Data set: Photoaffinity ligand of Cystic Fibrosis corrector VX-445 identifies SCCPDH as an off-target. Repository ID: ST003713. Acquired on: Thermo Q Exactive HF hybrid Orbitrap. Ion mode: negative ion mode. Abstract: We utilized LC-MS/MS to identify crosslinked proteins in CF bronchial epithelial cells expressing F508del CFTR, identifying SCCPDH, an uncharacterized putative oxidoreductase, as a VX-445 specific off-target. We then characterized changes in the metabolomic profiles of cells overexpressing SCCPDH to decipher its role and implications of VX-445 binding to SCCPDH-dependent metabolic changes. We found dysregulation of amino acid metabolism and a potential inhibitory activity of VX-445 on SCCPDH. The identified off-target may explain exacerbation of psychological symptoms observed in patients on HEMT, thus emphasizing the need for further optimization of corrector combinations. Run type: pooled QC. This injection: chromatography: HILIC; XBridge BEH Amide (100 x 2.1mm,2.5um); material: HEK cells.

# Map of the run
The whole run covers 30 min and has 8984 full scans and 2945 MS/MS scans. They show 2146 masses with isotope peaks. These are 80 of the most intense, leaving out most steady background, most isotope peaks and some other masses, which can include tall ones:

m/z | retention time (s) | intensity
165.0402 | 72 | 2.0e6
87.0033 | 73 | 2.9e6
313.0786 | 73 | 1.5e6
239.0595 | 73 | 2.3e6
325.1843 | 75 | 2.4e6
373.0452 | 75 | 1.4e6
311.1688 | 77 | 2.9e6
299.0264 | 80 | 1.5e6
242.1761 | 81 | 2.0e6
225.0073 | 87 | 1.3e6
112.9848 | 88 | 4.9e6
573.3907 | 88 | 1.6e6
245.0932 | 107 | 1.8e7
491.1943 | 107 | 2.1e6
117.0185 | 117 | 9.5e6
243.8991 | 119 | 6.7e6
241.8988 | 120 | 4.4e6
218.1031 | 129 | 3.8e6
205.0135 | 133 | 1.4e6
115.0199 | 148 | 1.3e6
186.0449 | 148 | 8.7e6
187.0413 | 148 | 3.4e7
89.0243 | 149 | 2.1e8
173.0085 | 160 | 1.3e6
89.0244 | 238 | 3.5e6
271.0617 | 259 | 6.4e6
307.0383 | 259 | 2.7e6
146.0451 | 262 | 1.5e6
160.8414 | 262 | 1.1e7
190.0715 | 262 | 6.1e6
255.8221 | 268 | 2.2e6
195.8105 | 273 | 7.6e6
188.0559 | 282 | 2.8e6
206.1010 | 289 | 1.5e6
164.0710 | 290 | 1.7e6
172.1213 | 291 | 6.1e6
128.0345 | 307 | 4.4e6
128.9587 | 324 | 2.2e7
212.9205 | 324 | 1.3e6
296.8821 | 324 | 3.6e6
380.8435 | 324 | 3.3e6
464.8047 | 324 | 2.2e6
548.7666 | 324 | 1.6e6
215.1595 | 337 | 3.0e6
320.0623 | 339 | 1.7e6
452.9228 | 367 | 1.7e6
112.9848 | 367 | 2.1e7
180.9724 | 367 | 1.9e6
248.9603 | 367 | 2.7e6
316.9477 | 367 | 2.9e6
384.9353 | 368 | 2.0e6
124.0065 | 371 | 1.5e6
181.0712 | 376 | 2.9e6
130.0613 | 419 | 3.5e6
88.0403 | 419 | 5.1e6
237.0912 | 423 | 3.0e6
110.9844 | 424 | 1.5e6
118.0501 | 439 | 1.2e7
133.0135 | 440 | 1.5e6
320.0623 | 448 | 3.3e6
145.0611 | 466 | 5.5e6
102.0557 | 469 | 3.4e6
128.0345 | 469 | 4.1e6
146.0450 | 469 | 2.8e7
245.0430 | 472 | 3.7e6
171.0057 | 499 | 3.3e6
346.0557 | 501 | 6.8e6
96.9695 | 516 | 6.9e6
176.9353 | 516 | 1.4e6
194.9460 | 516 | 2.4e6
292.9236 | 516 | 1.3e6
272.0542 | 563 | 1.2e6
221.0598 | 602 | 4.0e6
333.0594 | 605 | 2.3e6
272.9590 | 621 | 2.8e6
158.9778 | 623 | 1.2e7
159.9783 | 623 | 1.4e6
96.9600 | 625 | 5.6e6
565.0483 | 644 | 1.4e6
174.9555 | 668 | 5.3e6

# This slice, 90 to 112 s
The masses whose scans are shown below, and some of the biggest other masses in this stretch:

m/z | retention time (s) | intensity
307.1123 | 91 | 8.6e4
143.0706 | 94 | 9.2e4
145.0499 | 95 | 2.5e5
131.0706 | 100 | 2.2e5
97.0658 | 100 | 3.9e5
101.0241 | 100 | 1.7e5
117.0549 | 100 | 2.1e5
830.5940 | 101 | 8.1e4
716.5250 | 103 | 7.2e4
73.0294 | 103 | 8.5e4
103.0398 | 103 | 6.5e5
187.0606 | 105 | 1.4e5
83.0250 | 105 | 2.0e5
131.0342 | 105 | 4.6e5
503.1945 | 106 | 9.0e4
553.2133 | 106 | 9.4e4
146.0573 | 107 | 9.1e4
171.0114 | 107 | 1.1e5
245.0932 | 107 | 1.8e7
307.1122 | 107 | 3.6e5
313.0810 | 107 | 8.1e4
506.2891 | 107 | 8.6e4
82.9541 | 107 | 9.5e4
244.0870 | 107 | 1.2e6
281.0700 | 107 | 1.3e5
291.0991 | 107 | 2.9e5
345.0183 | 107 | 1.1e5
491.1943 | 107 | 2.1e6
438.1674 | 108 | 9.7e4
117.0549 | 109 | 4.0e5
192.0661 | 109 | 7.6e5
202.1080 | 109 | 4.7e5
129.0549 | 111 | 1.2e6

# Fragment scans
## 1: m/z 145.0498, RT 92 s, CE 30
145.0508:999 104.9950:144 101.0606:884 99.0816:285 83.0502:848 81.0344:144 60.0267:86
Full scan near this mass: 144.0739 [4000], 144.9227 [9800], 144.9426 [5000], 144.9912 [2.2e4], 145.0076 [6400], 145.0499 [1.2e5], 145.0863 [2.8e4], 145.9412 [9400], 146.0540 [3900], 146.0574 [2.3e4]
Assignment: The ion is C6H9O4-. Likely class: Fatty Acyls.
Peak formulas, by exact mass: 145.0508: C6H9O4- (precursor); 101.0606: C5H9O2- (CO2 lost); 83.0502: C5H7O- (CH2O3 lost); 81.0344: C5H5O- (CH2O2 + H2O lost)

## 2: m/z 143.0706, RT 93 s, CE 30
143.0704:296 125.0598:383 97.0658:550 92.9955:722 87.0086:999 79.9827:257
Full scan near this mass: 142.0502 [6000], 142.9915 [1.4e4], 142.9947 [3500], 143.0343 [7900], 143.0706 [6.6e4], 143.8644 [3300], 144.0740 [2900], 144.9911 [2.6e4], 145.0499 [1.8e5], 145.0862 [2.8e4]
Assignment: The ion is C7H11O3-.
Peak formulas, by exact mass: 143.0704: C7H11O3- (precursor); 125.0598: C7H9O2- (H2O lost); 97.0658: C6H9O- (CH2O2 lost); 87.0086: C3H3O3- (C4H8 lost)

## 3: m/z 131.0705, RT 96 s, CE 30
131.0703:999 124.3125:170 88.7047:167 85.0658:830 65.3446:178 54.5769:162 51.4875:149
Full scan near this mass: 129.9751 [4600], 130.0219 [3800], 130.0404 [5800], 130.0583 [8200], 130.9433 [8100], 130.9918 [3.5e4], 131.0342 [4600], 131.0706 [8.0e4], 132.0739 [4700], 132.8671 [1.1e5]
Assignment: The ion is C6H11O3-. A better scan would help confirm this.
Peak formulas, by exact mass: 131.0703: C6H11O3- (precursor); 85.0658: C5H9O- (CH2O2 lost)

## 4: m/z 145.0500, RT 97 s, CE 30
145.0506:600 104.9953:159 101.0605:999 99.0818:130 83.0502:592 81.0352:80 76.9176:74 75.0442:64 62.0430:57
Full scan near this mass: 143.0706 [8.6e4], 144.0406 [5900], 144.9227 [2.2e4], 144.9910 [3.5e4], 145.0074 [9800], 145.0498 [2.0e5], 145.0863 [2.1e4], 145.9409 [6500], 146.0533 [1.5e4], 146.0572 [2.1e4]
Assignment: The ion is C6H9O4-. Likely class: Fatty Acyls.
Peak formulas, by exact mass: 145.0506: C6H9O4- (precursor); 101.0605: C5H9O2- (CO2 lost); 83.0502: C5H7O- (CH2O3 lost); 81.0352: C5H5O- (CH2O2 + H2O lost); 75.0442: C3H7O2- (C3H2O2 lost)

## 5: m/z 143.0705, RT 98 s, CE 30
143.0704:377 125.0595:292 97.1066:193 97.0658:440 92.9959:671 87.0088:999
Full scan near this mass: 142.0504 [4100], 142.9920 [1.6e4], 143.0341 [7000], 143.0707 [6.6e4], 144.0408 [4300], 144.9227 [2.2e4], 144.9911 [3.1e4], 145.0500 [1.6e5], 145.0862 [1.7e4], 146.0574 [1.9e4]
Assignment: The ion is C7H11O3-.
Peak formulas, by exact mass: 143.0704: C7H11O3- (precursor); 125.0595: C7H9O2- (H2O lost); 97.0658: C6H9O- (CH2O2 lost); 87.0088: C3H3O3- (C4H8 lost)

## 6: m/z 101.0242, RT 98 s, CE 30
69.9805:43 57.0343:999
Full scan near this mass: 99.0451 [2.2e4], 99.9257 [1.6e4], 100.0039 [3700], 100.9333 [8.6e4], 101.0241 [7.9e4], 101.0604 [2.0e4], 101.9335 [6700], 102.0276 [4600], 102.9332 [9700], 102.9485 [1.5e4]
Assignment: Likely formula C4H6O3 ([M-H]-, ion C4H5O3-).
Peak formulas, by exact mass: 57.0343: C3H5O- (CO2 lost)

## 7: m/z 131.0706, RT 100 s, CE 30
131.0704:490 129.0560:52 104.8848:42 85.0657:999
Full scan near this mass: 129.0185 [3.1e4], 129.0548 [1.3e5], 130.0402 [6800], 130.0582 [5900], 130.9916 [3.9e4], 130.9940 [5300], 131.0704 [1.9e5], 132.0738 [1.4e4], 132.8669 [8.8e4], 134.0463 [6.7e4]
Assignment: The ion is C6H11O3-.
Peak formulas, by exact mass: 131.0704: C6H11O3- (precursor); 85.0657: C5H9O- (CH2O2 lost)

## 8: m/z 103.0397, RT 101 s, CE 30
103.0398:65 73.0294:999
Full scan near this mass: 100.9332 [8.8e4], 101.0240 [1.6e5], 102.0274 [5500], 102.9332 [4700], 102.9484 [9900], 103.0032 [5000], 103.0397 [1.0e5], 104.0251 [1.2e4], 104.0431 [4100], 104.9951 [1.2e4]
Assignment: The ion is C4H7O3-. A better scan would help confirm this.
Peak formulas, by exact mass: 103.0398: C4H7O3- (precursor); 73.0294: C3H5O2- (CH2O lost)

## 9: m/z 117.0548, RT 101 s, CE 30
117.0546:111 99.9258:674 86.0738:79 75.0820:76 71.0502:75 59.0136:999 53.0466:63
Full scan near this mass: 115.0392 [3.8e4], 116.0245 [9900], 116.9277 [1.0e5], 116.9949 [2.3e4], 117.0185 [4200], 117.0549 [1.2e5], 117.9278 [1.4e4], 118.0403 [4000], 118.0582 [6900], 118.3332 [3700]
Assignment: The ion is C5H9O3-.
Peak formulas, by exact mass: 117.0546: C5H9O3- (precursor); 71.0502: C4H7O- (CH2O2 lost); 59.0136: C2H3O2- (C3H6O lost)

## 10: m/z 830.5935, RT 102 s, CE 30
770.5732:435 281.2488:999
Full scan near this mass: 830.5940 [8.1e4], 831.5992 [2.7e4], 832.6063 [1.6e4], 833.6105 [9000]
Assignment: Level 3: PC 18:1_18:1 | C44H84NO8P | [M+HCOO]-.
Peak formulas, by exact mass: 281.2488: C18H33O2-

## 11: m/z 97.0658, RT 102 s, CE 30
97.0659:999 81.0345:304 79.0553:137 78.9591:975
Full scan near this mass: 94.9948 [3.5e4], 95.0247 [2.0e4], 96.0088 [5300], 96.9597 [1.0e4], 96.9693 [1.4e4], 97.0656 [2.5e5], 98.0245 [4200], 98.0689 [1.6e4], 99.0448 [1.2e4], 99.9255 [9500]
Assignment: The ion is C6H9O-.

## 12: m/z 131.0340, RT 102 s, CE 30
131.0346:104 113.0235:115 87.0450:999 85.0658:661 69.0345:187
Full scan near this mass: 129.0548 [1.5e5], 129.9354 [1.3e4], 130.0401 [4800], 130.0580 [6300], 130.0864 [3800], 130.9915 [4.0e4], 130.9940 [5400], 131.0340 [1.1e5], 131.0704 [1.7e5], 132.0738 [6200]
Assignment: Tentatively Glutaric acid, O=C(O)CCCC(=O)O (C5H8O4, [M-H]-). The spectrum may be mixed.
Peak formulas, by exact mass: 131.0346: C5H7O4- (precursor); 113.0235: C5H5O3- (H2O lost); 87.0450: C4H7O2- (CO2 lost); 69.0345: C4H5O- (CH2O3 lost)
Candidates for C5H8O4 [M-H]-, with the chance of each: Glutaric acid, O=C(O)CCCC(=O)O 0.63; Methylsuccinic acid, CC(CC(=O)O)C(=O)O 0.04; 2-hydroxy-2-methyl-3-oxobutanoic acid, CC(=O)C(C)(O)C(=O)O 0.03; other 0.30

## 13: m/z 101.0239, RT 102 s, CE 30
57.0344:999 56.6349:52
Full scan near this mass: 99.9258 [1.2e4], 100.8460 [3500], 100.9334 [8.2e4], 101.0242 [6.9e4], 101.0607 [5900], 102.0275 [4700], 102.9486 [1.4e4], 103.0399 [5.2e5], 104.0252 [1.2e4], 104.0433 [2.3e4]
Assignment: Likely formula C4H6O3 ([M-H]-, ion C4H5O3-). A better scan would help confirm this. The spectrum may be mixed.
Peak formulas, by exact mass: 57.0344: C3H5O- (CO2 lost)
Candidates for C4H6O3 [M-H]-, with the chance of each: Acetoacetic acid, CC(=O)CC(=O)O 0.29; Succinic acid semialdehyde, O=CCCC(=O)O 0.07; buta-1,3-diene-1,1,4-triol, OC=CC=C(O)O 0.07; other 0.57

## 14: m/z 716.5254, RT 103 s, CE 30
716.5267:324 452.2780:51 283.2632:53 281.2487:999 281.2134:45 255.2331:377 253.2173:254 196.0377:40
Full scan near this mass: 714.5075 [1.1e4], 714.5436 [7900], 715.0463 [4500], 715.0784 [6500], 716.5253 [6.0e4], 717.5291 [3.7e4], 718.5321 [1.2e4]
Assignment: [M-H]- of PE 16:0_18:1, C39H76NO8P (rule-based lipid annotation).
Peak formulas, by exact mass: 716.5267: C39H75NO8P- (precursor); 452.2780: C21H43NO7P-; 283.2632: C18H35O2-; 281.2487: C18H33O2-; 255.2331: C16H31O2-; 253.2173: C16H29O2-; 196.0377: C5H11NO5P-

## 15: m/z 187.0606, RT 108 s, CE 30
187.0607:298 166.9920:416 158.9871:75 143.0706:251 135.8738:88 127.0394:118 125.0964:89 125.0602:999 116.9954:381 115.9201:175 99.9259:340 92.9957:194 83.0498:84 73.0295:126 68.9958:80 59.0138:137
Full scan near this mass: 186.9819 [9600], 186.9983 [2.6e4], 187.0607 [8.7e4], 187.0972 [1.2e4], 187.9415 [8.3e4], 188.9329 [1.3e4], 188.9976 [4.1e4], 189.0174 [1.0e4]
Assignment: The ion is C8H11O5-.
Peak formulas, by exact mass: 187.0607: C8H11O5- (precursor); 143.0706: C7H11O3- (CO2 lost); 127.0394: C6H7O3- (C2H4O2 lost); 125.0602: C7H9O2- (CH2O3 lost); 83.0498: C5H7O- (C3H4O4 lost); 73.0295: C3H5O2- (C5H6O3 lost); 59.0138: C2H3O2- (C6H8O3 lost)

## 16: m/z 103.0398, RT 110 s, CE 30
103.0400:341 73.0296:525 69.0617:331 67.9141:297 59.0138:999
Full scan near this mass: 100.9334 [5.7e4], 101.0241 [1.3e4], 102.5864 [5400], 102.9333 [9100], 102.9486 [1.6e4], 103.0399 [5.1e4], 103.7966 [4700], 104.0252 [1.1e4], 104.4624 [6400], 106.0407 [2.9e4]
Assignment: The ion is C4H7O3-.
Peak formulas, by exact mass: 103.0400: C4H7O3- (precursor); 73.0296: C3H5O2- (CH2O lost); 59.0138: C2H3O2- (C2H4O lost)

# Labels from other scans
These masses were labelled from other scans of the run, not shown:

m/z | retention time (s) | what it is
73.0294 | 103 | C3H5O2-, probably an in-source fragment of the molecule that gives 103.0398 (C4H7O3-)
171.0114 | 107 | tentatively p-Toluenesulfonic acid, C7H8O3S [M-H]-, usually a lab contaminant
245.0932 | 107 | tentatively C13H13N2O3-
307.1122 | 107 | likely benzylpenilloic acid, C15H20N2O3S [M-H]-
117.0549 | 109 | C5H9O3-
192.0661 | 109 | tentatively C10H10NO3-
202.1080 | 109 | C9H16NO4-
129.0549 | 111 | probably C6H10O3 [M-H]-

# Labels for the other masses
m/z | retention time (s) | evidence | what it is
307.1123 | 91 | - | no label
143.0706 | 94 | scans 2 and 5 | C7H11O3-
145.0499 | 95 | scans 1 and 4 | C6H9O4-
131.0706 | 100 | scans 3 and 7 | probably C6H11O3-
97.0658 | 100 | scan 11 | probably C6H9O-
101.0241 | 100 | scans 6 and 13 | probably C4H6O3 [M-H]-
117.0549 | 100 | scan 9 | C5H9O3-
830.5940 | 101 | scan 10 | PC 18:1_18:1, C44H84NO8P [M+HCOO]-
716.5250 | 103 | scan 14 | PE 16:0_18:1, C39H76NO8P [M-H]-
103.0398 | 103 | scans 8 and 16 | probably C4H7O3-
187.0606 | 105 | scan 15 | C8H11O5-
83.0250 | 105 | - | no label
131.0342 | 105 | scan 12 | tentatively Glutaric acid, C5H8O4 [M-H]- (the spectrum may be mixed)
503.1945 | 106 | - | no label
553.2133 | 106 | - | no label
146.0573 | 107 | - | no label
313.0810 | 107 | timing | probably [M-H+HCOONa]- of the molecule that gives 245.0932 (tentatively C13H14N2O3)
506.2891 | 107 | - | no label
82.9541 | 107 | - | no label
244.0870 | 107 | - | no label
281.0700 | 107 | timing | probably [M+Cl]- of the molecule that gives 245.0932 (tentatively C13H14N2O3)
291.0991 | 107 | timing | probably [M+HCOO]- of the molecule that gives 245.0932 (tentatively C13H14N2O3)
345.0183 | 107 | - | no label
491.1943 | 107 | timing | probably [2M-H]- of the molecule that gives 245.0932 (tentatively C13H14N2O3)
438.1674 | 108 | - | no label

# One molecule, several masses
- At 107 s, 5 masses probably come from one molecule, C13H14N2O3: 245.0932 [M-H]-, 291.0991 [M+HCOO]-, 281.0700 [M+Cl]-, 313.0810 [M-H+HCOONa]- and 491.1943 [2M-H]-.